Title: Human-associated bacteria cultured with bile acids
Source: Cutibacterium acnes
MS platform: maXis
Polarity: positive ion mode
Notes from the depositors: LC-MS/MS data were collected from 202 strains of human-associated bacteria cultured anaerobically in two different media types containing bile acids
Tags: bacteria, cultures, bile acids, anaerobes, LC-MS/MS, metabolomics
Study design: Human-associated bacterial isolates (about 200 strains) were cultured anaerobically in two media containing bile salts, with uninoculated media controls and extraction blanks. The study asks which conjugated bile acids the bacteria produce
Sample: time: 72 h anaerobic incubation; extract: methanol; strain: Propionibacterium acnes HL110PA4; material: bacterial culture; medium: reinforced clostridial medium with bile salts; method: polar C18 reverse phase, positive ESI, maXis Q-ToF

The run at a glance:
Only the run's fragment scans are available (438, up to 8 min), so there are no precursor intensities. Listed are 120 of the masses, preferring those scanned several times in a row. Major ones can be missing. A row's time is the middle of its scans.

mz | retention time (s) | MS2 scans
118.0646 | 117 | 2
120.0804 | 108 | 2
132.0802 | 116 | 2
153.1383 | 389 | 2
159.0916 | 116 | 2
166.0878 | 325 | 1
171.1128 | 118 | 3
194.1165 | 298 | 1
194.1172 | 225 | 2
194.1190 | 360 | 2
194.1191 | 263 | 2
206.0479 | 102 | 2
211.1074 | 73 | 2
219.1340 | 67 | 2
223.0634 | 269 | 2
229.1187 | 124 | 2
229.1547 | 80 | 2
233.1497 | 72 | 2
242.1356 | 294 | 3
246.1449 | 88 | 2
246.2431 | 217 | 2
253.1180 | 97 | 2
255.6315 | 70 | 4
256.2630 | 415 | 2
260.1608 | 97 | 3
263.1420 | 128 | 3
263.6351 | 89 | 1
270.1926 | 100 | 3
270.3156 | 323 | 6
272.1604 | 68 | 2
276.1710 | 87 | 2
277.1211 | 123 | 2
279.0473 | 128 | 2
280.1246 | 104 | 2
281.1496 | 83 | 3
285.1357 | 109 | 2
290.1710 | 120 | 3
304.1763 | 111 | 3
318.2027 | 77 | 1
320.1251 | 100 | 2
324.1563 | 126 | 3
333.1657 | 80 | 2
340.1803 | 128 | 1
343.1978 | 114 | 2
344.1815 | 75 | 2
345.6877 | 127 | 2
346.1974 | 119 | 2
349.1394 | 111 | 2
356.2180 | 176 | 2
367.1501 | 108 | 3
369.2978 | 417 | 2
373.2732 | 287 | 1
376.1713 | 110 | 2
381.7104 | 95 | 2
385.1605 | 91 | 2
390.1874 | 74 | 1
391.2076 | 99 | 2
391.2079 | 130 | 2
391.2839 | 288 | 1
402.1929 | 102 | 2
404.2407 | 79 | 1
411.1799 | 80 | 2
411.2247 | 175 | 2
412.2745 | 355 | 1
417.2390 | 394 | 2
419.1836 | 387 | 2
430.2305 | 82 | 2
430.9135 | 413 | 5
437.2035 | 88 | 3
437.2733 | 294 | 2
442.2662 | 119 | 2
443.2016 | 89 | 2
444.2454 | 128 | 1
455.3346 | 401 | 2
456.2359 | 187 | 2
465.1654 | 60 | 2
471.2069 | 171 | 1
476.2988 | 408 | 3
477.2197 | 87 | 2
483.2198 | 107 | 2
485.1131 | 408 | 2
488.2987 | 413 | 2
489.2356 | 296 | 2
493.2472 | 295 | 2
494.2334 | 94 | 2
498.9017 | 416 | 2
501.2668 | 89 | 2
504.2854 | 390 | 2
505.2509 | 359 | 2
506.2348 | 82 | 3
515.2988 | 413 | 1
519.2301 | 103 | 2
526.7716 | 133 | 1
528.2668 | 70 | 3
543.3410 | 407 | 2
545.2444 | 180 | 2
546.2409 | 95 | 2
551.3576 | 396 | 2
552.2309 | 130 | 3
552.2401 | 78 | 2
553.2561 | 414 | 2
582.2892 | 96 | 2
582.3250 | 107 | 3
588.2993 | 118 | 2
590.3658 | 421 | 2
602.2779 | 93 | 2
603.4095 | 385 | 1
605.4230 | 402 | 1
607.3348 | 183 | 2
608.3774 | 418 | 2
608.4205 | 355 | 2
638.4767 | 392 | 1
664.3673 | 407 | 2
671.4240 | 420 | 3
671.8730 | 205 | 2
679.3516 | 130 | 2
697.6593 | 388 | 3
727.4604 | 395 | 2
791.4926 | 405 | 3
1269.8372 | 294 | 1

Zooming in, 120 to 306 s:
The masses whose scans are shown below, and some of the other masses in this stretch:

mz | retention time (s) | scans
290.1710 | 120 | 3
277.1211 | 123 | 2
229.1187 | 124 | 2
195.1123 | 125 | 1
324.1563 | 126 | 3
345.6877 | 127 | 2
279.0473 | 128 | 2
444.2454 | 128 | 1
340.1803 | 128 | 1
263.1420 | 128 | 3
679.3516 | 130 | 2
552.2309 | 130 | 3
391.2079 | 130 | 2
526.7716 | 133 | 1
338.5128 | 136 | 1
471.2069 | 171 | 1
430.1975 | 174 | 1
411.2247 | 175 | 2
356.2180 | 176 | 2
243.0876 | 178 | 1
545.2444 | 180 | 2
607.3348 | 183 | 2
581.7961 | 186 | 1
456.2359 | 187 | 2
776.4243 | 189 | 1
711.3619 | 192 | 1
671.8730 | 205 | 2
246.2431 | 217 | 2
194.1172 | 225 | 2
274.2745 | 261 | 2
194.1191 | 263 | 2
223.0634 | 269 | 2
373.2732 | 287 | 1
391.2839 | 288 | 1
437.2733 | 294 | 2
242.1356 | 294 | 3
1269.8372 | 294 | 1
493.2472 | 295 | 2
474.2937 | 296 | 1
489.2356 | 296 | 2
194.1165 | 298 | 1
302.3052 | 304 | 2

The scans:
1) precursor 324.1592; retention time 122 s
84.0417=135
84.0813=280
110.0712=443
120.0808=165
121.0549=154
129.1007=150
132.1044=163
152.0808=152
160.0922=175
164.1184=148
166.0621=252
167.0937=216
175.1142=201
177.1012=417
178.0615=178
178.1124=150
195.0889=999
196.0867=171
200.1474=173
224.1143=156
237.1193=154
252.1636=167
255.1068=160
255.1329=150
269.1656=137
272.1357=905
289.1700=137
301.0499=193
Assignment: Ion formula probably C20H22NO3+. A better scan would help confirm this. Much of the strong signal is not assigned to this ion.

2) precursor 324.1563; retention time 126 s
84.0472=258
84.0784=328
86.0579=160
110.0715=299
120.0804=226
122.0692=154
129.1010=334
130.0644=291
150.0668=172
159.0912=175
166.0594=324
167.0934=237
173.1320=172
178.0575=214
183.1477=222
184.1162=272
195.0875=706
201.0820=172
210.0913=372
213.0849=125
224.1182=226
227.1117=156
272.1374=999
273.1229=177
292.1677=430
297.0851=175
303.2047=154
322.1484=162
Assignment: Ion formula probably C18H23NNaO3+. A better scan would help confirm this.

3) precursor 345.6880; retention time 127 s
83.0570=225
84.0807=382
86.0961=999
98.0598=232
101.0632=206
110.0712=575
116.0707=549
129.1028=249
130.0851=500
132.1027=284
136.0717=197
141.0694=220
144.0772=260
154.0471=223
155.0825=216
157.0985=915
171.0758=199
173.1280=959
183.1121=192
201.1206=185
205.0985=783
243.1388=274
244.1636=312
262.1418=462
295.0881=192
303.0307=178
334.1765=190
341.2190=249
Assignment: By mass alone: 141.0694 C11H9+, 132.1027 C6H14NO2+, 129.1028 C6H13N2O+, 116.0707 C5H10NO2+, 86.0961 C5H12N+, 84.0807 C5H10N+. Possible markers: 86.0961 (leucine or isoleucine immonium), 84.0807 (lysine or pipecolate immonium).

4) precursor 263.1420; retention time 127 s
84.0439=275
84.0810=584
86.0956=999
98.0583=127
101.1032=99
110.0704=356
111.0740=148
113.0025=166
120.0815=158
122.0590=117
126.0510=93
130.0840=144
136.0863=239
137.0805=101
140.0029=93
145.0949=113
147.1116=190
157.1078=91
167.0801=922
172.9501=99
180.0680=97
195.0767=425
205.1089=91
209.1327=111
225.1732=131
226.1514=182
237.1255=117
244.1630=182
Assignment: Composition C11H23N2O3S+; not identified further. A better scan would help confirm this.

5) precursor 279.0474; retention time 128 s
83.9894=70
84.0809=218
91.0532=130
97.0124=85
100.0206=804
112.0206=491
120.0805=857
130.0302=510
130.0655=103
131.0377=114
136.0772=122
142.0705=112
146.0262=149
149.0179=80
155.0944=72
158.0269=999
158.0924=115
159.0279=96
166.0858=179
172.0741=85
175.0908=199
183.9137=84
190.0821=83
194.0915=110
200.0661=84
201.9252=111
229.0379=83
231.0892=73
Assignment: Formula candidates: C9H15N2O4S2+, score 0.08.

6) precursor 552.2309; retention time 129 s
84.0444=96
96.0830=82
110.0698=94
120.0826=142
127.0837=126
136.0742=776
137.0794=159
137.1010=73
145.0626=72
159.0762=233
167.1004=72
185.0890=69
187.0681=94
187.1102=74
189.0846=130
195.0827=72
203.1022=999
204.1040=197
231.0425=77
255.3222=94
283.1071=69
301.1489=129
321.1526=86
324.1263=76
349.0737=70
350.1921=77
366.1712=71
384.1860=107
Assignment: Ion formula probably C24H34N5O10+.
Peaks:
  84.0444 = C4H6NO+
  136.0742 = C6H8N4+•
  159.0762 = C6H11N2O3+
  203.1022 = C8H15N2O4+
  283.1071 = C16H15N2O3+
  350.1921 = C14H28N3O7+
  366.1712 = C22H24NO4+ (C2H10N4O6 lost)

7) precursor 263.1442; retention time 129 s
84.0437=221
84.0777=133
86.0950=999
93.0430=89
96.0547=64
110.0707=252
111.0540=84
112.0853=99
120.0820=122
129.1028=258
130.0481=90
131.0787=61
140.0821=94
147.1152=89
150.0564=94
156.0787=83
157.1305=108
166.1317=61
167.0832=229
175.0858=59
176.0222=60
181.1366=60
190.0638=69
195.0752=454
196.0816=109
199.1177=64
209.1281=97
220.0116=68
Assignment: Composition C11H23N2O3S+; not identified further. A better scan would help confirm this.

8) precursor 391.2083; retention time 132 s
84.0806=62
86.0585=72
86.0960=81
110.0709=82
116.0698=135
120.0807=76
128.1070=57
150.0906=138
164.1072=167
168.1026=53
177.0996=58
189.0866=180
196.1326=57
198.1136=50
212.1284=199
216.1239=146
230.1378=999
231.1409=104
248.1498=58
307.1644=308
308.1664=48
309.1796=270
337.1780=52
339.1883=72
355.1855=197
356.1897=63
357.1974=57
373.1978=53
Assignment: C17H31N2O8+; most likely C17H30N2O8 as [M+H]+. No structure assigned. Likely class: Carboxylic acids and derivatives. A better scan would help confirm this.
Candidates for C17H30N2O8 [M+H]+, with the chance of each:
  CC(C)CC(NCC(=O)C(O)C(O)C(O)CO)C(=O)N1CCCC1C(=O)O (in silico): 0.14
  other: 0.86
Peaks:
  84.0806 = C5H10N+
  86.0960 = C5H12N+
  116.0698 = C5H10NO2+
  120.0807 = C8H10N+
  128.1070 = C7H14NO+
  150.0906 = C9H12NO+
  164.1072 = C10H14NO+
  168.1026 = C9H14NO2+
  189.0866 = C7H13N2O4+
  196.1326 = C11H18NO2+ (C6H13NO6 lost)
  198.1136 = C10H16NO3+ (C7H15NO5 lost)
  212.1284 = C11H18NO3+ (C6H13NO5 lost)
  216.1239 = C10H18NO4+ (C7H13NO4 lost)
  230.1378 = C11H20NO4+ (C6H11NO4 lost)
  248.1498 = C11H22NO5+ (C6H9NO3 lost)
  307.1644 = C16H23N2O4+
  309.1796 = C16H25N2O4+
  355.1855 = C17H27N2O6+ (2 H2O lost)
  373.1978 = C17H29N2O7+ (H2O lost)

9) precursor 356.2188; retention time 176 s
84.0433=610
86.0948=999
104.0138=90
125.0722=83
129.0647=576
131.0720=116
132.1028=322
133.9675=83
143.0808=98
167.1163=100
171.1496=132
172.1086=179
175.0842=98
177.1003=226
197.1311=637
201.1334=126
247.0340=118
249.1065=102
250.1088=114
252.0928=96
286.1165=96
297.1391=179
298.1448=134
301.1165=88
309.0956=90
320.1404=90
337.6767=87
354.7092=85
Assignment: Ion formula probably C17H30N3O5+.

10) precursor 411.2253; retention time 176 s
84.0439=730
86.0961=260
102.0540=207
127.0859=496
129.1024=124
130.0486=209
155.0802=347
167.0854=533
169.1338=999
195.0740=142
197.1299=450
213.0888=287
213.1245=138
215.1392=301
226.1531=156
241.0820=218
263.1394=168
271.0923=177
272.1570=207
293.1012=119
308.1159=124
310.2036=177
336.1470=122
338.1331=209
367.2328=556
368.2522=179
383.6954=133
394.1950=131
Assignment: Ion formula probably C19H31N4O6+. A better scan would help confirm this.
Peaks:
  84.0439 = C4H6NO+
  86.0961 = C5H12N+
  127.0859 = C6H11N2O+
  129.1024 = C6H13N2O+
  167.0854 = C13H11+
  169.1338 = C9H17N2O+
  213.0888 = C12H11N3O+•
  213.1245 = C10H17N2O3+ (C9H14N2O3 lost)
  215.1392 = C10H19N2O3+ (C9H12N2O3 lost)
  241.0820 = C10H13N2O5+ (C9H18N2O lost)
  263.1394 = C14H19N2O3+ (C5H12N2O3 lost)
  271.0923 = C11H15N2O6+ (C8H16N2 lost)
  293.1012 = C15H17O6+ (C4H14N4 lost)
  338.1331 = C15H20N3O6+ (C4H11N lost)
  367.2328 = C18H31N4O4+ (CO2 lost)
  394.1950 = C19H28N3O6+ (NH3 lost)

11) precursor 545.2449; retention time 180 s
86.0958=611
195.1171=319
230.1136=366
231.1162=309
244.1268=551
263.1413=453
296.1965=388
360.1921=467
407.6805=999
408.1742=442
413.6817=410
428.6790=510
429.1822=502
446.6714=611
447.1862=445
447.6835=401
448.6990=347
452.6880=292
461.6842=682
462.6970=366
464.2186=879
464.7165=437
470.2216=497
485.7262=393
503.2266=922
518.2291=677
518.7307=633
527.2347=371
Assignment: Precursor loses H2O to 527.2347. By mass alone: 86.0958 C5H12N+. Possible markers: 86.0958 (leucine or isoleucine immonium).

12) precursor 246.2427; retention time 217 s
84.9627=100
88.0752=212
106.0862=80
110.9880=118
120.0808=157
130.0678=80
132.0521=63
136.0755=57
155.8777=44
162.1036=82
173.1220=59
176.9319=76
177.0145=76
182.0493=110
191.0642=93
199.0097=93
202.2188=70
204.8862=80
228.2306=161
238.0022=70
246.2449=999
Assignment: By mass alone: 106.0862 C4H12NO2+, 88.0752 C4H10NO+.

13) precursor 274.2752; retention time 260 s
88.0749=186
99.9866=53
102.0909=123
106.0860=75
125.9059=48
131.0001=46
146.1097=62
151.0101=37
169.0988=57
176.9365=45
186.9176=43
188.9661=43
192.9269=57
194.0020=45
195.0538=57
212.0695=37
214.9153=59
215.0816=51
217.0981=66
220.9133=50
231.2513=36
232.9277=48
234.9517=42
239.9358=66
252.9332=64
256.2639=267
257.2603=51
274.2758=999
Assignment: Ion formula probably C16H36NO2+.

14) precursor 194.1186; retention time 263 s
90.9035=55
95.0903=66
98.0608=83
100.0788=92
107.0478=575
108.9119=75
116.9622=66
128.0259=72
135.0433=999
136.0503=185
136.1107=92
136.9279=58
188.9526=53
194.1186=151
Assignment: Composition C11H16NO2+; not identified further. A better scan would help confirm this.
Peaks:
  98.0608 = C5H8NO+ (C6H8O lost)
  135.0433 = C8H7O2+ (C3H9N lost)
  194.1186 = C11H16NO2+ precursor

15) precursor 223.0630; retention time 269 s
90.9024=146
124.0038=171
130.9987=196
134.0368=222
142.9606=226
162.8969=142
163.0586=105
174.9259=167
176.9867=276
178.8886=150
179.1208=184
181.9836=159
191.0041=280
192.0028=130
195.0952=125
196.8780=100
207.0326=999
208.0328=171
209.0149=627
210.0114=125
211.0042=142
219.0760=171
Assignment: Ion formula probably C9H19S3+. A better scan would help confirm this. Much of the strong signal is not assigned to this ion.

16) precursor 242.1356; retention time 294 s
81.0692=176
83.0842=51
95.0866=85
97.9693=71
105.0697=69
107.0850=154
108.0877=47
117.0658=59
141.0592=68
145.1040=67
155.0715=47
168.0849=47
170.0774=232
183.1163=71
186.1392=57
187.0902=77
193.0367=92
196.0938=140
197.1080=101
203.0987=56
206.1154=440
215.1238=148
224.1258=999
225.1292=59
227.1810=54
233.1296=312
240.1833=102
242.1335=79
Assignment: Precursor loses H2O to 224.1258, HCN to 215.1238, 2 H2O to 206.1154, C2H6O to 196.0938.

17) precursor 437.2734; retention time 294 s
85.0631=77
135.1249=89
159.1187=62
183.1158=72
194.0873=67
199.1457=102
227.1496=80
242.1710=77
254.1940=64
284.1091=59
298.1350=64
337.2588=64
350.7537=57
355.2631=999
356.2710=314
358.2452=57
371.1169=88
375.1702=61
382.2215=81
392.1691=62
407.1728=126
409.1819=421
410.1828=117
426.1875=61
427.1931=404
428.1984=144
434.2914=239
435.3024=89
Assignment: Ion formula probably C25H41O4S+. A better scan would help confirm this. Much of the strong signal is not assigned to this ion.

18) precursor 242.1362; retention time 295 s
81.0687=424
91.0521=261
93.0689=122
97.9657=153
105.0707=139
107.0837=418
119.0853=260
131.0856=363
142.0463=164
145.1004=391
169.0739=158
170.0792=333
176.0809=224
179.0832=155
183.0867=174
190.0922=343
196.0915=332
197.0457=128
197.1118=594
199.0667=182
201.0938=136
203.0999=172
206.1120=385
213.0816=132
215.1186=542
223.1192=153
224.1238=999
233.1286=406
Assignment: By mass alone: 93.0689 C7H9+.

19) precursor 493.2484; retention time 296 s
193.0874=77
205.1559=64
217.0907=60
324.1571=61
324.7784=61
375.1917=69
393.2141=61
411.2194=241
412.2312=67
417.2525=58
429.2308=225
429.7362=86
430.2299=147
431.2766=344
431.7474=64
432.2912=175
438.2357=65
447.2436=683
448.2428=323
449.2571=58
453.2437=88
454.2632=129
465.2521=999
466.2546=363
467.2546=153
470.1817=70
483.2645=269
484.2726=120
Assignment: Precursor loses CO to 465.2521, CH2O2 to 447.2436, CH2O2 + H2O to 429.2308.

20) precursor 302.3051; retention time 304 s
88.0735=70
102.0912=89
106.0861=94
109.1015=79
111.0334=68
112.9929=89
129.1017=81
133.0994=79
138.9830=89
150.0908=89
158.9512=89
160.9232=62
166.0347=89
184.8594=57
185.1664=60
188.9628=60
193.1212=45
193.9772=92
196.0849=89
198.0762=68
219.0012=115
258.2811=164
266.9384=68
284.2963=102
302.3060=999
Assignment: Ion formula probably C18H40NO2+.

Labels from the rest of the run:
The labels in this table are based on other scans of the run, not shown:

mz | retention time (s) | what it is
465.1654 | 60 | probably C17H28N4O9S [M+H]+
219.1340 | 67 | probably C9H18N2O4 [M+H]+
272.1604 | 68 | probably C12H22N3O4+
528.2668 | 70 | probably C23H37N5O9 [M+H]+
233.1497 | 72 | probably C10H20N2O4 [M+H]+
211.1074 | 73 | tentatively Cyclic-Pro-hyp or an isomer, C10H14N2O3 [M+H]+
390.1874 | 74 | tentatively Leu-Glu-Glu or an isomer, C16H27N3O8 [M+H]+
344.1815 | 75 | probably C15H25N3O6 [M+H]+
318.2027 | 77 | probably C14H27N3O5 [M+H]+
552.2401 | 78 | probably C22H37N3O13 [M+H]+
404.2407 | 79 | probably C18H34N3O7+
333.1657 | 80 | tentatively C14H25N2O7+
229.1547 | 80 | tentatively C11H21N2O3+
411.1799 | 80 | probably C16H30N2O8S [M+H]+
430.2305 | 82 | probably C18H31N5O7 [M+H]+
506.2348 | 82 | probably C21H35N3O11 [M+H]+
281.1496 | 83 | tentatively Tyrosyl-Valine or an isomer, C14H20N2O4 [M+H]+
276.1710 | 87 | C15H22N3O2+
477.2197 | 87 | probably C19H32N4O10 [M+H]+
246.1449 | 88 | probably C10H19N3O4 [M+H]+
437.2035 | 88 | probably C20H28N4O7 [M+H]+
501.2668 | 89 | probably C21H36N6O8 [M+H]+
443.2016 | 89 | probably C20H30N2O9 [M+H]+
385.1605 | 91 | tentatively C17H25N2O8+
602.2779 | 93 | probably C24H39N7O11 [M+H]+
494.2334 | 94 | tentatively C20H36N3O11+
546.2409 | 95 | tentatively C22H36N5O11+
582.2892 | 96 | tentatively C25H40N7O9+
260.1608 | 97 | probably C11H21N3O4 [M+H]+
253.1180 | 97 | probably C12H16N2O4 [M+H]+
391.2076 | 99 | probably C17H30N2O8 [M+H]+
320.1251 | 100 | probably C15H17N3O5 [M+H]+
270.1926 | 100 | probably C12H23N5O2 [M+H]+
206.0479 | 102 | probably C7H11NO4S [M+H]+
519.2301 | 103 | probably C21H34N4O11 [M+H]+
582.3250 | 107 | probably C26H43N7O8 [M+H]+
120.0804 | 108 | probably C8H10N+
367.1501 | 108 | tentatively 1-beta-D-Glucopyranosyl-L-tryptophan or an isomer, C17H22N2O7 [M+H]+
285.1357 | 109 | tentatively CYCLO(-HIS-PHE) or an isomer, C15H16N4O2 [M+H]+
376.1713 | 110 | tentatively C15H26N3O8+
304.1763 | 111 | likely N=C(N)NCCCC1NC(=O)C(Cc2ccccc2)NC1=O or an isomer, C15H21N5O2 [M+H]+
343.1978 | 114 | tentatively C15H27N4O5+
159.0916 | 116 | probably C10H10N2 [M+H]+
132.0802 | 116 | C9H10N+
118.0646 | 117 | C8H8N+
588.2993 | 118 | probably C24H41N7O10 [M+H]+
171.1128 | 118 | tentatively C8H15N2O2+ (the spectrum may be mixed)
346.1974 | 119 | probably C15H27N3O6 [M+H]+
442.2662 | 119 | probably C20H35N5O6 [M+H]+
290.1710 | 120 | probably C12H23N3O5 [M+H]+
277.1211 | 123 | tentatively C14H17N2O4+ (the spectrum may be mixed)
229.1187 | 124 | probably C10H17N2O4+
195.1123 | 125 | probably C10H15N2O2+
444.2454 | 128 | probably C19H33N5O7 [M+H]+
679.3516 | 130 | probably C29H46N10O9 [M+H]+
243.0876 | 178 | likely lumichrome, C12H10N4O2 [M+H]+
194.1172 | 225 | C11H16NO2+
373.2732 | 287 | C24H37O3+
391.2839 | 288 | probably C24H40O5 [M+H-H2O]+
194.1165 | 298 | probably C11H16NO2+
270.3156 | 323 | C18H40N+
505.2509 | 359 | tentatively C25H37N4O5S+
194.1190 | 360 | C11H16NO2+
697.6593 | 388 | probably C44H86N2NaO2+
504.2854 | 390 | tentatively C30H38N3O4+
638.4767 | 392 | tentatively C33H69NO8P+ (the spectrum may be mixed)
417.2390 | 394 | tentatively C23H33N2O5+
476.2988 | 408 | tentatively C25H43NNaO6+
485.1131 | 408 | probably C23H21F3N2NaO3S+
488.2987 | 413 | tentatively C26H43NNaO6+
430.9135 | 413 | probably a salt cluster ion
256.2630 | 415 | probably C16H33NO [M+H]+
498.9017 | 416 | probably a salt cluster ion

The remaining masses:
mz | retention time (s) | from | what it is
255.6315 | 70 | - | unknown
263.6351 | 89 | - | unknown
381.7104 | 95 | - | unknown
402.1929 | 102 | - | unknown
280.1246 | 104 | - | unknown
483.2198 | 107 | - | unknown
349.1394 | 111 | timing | probably [M+H-H2O]+ of the molecule that gives 367.1501 (tentatively 1-beta-D-Glucopyranosyl-L-tryptophan or an isomer)
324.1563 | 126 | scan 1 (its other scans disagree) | tentatively C20H22NO3+ (the spectrum may be mixed)
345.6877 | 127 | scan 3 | unknown
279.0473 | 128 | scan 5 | unknown
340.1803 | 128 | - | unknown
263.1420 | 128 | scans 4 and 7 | probably C11H23N2O3S+
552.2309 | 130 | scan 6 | tentatively C24H34N5O10+
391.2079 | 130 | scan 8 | probably C17H30N2O8 [M+H]+
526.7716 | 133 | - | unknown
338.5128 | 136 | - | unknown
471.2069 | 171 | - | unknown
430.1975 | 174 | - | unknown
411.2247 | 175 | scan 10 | tentatively C19H31N4O6+
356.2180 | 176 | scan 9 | tentatively C17H30N3O5+
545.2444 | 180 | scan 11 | unknown
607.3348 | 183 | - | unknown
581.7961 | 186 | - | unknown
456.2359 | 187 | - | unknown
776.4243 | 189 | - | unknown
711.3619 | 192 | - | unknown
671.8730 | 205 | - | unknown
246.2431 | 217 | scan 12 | unknown
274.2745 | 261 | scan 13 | tentatively C16H36NO2+
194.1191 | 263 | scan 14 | probably C11H16NO2+
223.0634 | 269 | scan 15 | tentatively C9H19S3+ (the spectrum may be mixed)
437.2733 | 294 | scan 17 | tentatively C25H41O4S+ (the spectrum may be mixed)
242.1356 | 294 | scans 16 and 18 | unknown
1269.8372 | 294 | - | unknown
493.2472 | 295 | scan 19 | unknown
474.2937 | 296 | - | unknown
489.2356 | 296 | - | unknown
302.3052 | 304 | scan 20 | tentatively C18H40NO2+
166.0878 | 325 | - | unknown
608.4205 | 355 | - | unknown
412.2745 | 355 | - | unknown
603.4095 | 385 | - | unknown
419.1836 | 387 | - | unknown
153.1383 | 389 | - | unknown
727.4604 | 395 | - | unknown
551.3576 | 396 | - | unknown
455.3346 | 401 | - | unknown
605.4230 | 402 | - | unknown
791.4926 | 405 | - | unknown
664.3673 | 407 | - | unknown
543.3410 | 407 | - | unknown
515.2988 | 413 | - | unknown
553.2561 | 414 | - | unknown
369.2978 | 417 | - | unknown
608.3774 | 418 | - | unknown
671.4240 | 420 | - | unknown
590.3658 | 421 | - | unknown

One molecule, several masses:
- At 108 s, 2 masses probably come from one molecule, tentatively 1-beta-D-Glucopyranosyl-L-tryptophan or an isomer (C17H22N2O7): 367.1501 [M+H]+ and 349.1394 [M+H-H2O]+.